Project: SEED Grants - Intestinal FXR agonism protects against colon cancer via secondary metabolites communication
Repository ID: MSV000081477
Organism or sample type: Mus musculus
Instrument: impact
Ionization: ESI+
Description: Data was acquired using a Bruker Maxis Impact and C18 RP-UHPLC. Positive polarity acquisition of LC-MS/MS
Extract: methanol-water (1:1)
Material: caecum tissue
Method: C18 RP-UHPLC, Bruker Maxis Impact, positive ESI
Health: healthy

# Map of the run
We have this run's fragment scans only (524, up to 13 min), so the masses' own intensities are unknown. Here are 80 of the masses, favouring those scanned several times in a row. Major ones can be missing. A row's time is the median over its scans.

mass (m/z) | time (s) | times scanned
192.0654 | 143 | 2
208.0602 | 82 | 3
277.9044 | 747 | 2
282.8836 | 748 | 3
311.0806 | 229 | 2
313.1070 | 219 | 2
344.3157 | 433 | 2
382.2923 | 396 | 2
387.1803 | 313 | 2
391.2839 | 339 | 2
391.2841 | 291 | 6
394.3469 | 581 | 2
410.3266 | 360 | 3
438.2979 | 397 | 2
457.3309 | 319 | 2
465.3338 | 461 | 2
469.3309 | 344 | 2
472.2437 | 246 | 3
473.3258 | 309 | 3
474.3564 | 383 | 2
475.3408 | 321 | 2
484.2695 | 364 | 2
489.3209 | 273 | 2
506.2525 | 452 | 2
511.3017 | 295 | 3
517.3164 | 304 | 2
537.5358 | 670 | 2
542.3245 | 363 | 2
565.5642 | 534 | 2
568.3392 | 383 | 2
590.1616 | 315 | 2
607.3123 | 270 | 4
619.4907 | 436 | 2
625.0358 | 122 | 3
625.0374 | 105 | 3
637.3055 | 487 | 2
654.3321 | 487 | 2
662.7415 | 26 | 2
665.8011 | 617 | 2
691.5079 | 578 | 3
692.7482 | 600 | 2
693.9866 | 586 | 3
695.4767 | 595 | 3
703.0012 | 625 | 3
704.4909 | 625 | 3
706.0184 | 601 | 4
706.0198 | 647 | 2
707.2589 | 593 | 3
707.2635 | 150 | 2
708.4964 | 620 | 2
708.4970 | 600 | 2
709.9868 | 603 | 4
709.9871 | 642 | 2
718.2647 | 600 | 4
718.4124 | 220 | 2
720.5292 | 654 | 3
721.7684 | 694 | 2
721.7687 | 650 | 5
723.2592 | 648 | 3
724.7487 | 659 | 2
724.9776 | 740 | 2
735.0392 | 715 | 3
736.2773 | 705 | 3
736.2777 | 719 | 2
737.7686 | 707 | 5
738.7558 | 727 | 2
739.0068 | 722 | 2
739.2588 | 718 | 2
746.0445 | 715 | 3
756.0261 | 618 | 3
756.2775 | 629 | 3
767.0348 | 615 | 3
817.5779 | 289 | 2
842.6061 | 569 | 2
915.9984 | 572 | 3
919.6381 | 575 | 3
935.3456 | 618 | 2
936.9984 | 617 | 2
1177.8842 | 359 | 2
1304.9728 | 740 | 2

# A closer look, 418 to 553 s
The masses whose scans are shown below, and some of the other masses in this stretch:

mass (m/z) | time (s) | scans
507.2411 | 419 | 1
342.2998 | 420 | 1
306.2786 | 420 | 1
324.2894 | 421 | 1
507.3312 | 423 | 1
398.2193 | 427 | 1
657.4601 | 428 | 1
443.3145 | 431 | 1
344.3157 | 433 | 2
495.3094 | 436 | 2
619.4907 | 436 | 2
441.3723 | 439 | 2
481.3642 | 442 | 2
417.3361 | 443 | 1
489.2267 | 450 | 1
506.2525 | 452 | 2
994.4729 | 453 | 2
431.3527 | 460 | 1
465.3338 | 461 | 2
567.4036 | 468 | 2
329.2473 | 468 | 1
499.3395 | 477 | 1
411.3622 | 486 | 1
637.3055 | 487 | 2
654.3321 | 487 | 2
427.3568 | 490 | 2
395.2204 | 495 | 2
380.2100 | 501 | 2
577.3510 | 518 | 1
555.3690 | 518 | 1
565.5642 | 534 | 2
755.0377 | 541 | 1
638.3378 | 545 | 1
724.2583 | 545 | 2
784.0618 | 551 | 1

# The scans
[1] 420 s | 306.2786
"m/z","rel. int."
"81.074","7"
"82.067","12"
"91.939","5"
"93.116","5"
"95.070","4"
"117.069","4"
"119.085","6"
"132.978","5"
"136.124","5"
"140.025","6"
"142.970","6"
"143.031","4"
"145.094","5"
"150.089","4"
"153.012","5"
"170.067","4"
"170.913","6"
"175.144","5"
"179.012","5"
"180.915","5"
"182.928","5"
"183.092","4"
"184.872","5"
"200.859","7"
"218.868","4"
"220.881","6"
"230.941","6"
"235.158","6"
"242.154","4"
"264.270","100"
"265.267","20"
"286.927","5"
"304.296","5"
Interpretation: Tentative composition C20H36NO+.

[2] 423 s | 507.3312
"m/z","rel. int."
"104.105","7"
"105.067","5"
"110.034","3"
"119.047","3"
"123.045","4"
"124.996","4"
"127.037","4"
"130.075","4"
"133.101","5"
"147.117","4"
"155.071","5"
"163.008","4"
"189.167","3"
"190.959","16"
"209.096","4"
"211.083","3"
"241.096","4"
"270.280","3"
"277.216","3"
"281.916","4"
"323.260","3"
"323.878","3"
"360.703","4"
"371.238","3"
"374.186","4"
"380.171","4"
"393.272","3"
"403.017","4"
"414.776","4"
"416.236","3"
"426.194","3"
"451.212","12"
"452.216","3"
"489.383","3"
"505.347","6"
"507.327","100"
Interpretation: Low-mass fragments fit 155.071 C8H11O3+, 147.117 C11H15+, 133.101 C10H13+, 123.045 C7H7O2+, 110.034 C4H4N3O+.

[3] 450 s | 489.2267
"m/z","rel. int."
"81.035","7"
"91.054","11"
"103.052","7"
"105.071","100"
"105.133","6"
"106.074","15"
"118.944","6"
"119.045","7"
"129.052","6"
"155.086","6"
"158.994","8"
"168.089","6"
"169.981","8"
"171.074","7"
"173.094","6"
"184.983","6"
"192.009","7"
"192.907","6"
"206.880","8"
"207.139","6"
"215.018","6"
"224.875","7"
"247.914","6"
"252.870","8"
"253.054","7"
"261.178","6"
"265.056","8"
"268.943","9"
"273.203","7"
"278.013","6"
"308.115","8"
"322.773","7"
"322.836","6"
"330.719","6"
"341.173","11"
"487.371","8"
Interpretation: Tentative composition C30H33O6+. Another ion of the same compound would help confirm this.

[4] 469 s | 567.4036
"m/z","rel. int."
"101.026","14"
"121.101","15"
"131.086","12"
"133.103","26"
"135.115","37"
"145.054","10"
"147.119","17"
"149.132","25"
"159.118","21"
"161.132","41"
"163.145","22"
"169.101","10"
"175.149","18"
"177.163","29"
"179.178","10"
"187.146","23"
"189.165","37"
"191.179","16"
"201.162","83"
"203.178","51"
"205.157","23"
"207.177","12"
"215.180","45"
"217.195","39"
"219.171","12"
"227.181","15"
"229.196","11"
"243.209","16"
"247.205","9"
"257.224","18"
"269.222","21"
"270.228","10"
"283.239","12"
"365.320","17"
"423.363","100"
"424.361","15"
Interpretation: Tentative composition C36H55O5+. A better scan would help confirm this.

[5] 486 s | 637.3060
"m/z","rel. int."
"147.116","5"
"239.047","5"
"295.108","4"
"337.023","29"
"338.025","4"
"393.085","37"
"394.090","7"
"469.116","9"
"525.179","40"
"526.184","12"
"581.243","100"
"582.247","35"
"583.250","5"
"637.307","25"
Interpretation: Tentative composition C33H51O8P2+.
Candidates for C33H50O8P2 [M+H]+, with the chance of each:
  0.47 CC(C)(C)c1ccc(OP2(=O)OCC3(CO2)COP(=O)(Oc2ccc(C(C)(C)C)cc2C(C)(C)C)OC3)c(C(C)(C)C)c1
  0.53 none of these
Peak formulas, by exact mass:
  m/z 147.116 C11H15+
  m/z 239.047 C11H12O4P+
  m/z 337.023 C11H15O8P2+
  m/z 393.085 C15H23O8P2+
  m/z 525.179 C25H35O8P2+
  m/z 581.243 C29H43O8P2+
  m/z 637.307 C33H51O8P2+ (precursor)

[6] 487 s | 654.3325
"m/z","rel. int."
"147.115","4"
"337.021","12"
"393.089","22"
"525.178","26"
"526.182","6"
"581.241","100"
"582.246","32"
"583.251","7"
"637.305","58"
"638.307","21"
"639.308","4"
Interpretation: Tentative composition C33H54NO8P2+. The call may need more than this one scan.
Peak formulas, by exact mass:
  m/z 393.089 C18H21NO5P2+•
  m/z 525.178 C25H35O8P2+
  m/z 581.241 C29H43O8P2+
  m/z 637.305 C33H51O8P2+

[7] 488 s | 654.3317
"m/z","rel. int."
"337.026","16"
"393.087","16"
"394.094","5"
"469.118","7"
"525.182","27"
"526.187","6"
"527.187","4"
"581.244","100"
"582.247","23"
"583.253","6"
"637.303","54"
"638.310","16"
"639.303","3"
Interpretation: Tentative composition C33H54NO8P2+. The call may need more than this one scan.
Candidates for C33H50O8P2 [M+NH4]+, with the chance of each:
  0.34 CC(C)(C)c1ccc(OP2(=O)OCC3(CO2)COP(=O)(Oc2ccc(C(C)(C)C)cc2C(C)(C)C)OC3)c(C(C)(C)C)c1
  0.66 none of these
Peak formulas, by exact mass:
  m/z 337.026 C18H10O5P+
  m/z 393.087 C15H23O8P2+
  m/z 469.118 C21H27O8P2+
  m/z 525.182 C25H35O8P2+
  m/z 581.244 C29H43O8P2+
  m/z 637.303 C33H51O8P2+

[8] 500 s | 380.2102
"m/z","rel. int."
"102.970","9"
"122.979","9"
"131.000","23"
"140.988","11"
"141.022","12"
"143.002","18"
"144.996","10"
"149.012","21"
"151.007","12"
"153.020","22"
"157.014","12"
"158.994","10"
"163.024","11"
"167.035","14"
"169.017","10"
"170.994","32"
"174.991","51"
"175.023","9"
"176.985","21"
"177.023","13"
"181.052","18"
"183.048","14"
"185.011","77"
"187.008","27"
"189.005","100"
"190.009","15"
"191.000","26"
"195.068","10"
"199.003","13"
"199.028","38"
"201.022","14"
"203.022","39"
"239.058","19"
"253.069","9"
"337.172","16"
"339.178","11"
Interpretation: Likely metal adduct ion.

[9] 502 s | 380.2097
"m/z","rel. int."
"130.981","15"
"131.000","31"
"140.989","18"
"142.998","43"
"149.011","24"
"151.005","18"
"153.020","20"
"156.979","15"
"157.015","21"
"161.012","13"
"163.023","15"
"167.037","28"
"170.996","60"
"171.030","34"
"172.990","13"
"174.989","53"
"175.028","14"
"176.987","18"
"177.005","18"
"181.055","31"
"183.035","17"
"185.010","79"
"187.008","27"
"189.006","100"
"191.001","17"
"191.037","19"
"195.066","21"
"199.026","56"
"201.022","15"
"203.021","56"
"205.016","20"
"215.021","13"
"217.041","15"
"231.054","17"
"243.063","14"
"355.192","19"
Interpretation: Likely metal adduct ion.

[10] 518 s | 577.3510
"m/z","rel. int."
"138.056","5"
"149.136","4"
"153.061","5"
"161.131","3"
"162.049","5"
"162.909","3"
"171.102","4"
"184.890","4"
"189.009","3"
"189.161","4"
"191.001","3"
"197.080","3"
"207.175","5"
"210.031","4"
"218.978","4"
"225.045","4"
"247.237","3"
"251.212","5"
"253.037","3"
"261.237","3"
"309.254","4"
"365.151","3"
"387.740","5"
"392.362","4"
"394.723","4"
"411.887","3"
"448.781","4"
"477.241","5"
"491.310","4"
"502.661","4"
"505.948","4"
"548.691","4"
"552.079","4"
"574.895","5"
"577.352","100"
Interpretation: Tentative composition C34H50NaO6+. Another ion of the same compound would help confirm this.

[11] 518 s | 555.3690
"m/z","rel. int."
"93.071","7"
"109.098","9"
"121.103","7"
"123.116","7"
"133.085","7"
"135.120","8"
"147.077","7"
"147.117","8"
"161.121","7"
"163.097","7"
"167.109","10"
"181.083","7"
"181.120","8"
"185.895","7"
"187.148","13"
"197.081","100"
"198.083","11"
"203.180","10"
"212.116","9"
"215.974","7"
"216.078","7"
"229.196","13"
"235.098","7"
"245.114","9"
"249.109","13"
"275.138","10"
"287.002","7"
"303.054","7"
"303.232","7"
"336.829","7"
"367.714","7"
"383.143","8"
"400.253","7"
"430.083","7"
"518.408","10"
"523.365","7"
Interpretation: Tentative composition C34H51O6+. A better scan would help confirm this.
Peak formulas, by exact mass:
  m/z 93.071 C7H9+
  m/z 123.116 C9H15+
  m/z 147.117 C11H15+
  m/z 163.097 C7H15O4+
  m/z 187.148 C14H19+
  m/z 197.081 C10H13O4+
  m/z 203.180 C15H23+
  m/z 229.196 C17H25+
  m/z 303.232 C20H31O2+

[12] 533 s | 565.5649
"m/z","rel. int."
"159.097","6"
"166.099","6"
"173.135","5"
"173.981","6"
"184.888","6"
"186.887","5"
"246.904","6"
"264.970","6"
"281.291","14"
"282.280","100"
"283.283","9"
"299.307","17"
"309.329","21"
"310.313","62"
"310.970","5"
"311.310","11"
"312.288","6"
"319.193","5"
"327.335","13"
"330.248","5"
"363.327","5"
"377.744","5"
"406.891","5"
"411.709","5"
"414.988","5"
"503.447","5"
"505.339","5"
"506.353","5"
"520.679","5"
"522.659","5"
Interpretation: Composition C36H73N2O2+; not identified further. A better scan would help confirm this.

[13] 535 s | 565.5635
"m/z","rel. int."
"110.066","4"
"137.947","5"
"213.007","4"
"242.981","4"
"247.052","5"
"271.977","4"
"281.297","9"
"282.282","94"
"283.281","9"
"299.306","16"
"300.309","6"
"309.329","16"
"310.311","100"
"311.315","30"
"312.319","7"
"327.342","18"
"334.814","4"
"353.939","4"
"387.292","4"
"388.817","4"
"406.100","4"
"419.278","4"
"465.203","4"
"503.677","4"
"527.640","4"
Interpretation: Composition C36H73N2O2+; not identified further. A better scan would help confirm this.

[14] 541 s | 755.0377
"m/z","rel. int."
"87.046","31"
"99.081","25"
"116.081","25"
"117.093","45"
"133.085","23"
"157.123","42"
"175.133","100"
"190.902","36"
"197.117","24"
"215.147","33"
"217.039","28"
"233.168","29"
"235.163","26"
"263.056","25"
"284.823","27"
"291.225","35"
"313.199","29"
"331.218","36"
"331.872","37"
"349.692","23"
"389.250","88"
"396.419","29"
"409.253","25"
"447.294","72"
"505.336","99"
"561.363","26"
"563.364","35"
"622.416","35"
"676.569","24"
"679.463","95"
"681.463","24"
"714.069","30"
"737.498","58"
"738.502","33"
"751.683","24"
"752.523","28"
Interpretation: Low-mass fragments fit 116.081 C4H10N3O+, 99.081 C6H11O+.

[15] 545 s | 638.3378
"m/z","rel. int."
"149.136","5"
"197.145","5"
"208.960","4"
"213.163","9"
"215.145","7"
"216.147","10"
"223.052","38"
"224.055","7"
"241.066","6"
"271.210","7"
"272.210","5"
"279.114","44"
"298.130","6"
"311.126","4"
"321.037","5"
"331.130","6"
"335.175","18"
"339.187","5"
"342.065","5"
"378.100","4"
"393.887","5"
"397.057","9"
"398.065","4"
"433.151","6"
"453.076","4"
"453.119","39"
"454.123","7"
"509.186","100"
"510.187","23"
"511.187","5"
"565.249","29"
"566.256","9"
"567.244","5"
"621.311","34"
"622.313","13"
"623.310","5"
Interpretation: Tentatively CC(C)(C)c1ccc(OP2OCC3(CO2)COP(=O)(Oc2ccc(C(C)(C)C)cc2C(C)(C)C)OC3)c(C(C)(C)C)c1 (C33H50O7P2, [M+NH4]+).
Candidates for C33H50O7P2 [M+NH4]+, with the chance of each:
  0.51 CC(C)(C)c1ccc(OP2OCC3(CO2)COP(=O)(Oc2ccc(C(C)(C)C)cc2C(C)(C)C)OC3)c(C(C)(C)C)c1
  0.49 none of these
Peak formulas, by exact mass:
  m/z 213.163 C16H21+
  m/z 223.052 C11H12O3P+
  m/z 279.114 C15H20O3P+
  m/z 335.175 C12H33O6P2+
  m/z 342.065 C14H18NO5P2+
  m/z 378.100 C18H22NO4P2+
  m/z 509.186 C25H35O7P2+
  m/z 565.249 C29H43O7P2+
  m/z 621.311 C33H51O7P2+

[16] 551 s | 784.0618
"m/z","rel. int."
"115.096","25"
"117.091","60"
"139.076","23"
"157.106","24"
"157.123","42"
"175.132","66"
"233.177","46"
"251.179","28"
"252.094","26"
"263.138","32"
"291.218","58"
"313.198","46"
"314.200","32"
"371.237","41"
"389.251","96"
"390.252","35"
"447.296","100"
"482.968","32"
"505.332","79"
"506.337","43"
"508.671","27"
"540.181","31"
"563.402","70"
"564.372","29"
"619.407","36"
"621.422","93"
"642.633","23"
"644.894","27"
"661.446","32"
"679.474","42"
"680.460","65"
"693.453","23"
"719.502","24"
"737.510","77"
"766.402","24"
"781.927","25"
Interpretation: Low-mass fragments fit 117.091 C6H13O2+.

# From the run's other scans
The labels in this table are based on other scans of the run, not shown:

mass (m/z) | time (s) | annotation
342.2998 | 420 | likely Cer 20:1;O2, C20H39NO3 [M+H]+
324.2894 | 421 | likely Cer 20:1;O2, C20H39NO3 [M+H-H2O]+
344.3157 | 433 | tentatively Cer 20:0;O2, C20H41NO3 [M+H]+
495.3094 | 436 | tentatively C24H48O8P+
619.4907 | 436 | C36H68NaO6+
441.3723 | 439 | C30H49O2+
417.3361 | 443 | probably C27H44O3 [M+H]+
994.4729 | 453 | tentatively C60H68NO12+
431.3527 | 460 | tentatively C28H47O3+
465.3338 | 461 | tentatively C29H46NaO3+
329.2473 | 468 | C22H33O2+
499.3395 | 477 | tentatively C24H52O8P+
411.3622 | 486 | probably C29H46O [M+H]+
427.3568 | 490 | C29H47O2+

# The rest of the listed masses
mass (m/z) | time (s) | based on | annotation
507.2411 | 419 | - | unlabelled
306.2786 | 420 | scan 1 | tentatively C20H36NO+
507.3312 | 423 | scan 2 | unlabelled
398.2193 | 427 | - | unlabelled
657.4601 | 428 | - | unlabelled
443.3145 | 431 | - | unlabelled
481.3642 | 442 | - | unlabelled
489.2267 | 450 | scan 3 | tentatively C30H33O6+
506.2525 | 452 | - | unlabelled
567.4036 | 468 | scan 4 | tentatively C36H55O5+
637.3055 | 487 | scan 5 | tentatively C33H51O8P2+
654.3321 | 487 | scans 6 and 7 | tentatively C33H54NO8P2+
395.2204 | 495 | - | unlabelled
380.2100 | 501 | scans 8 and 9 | probably a metal adduct ion
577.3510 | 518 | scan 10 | tentatively C34H50NaO6+
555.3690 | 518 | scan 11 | tentatively C34H51O6+
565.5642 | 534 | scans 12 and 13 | probably C36H73N2O2+
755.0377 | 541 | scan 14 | unlabelled
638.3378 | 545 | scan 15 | tentatively CC(C)(C)c1ccc(OP2OCC3(CO2)COP(=O)(Oc2ccc(C(C)(C)C)cc2C(C)(C)C)OC3)c(C(C)(C)C)c1, C33H50O7P2 [M+NH4]+, usually a lab contaminant
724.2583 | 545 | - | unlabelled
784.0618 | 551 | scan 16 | unlabelled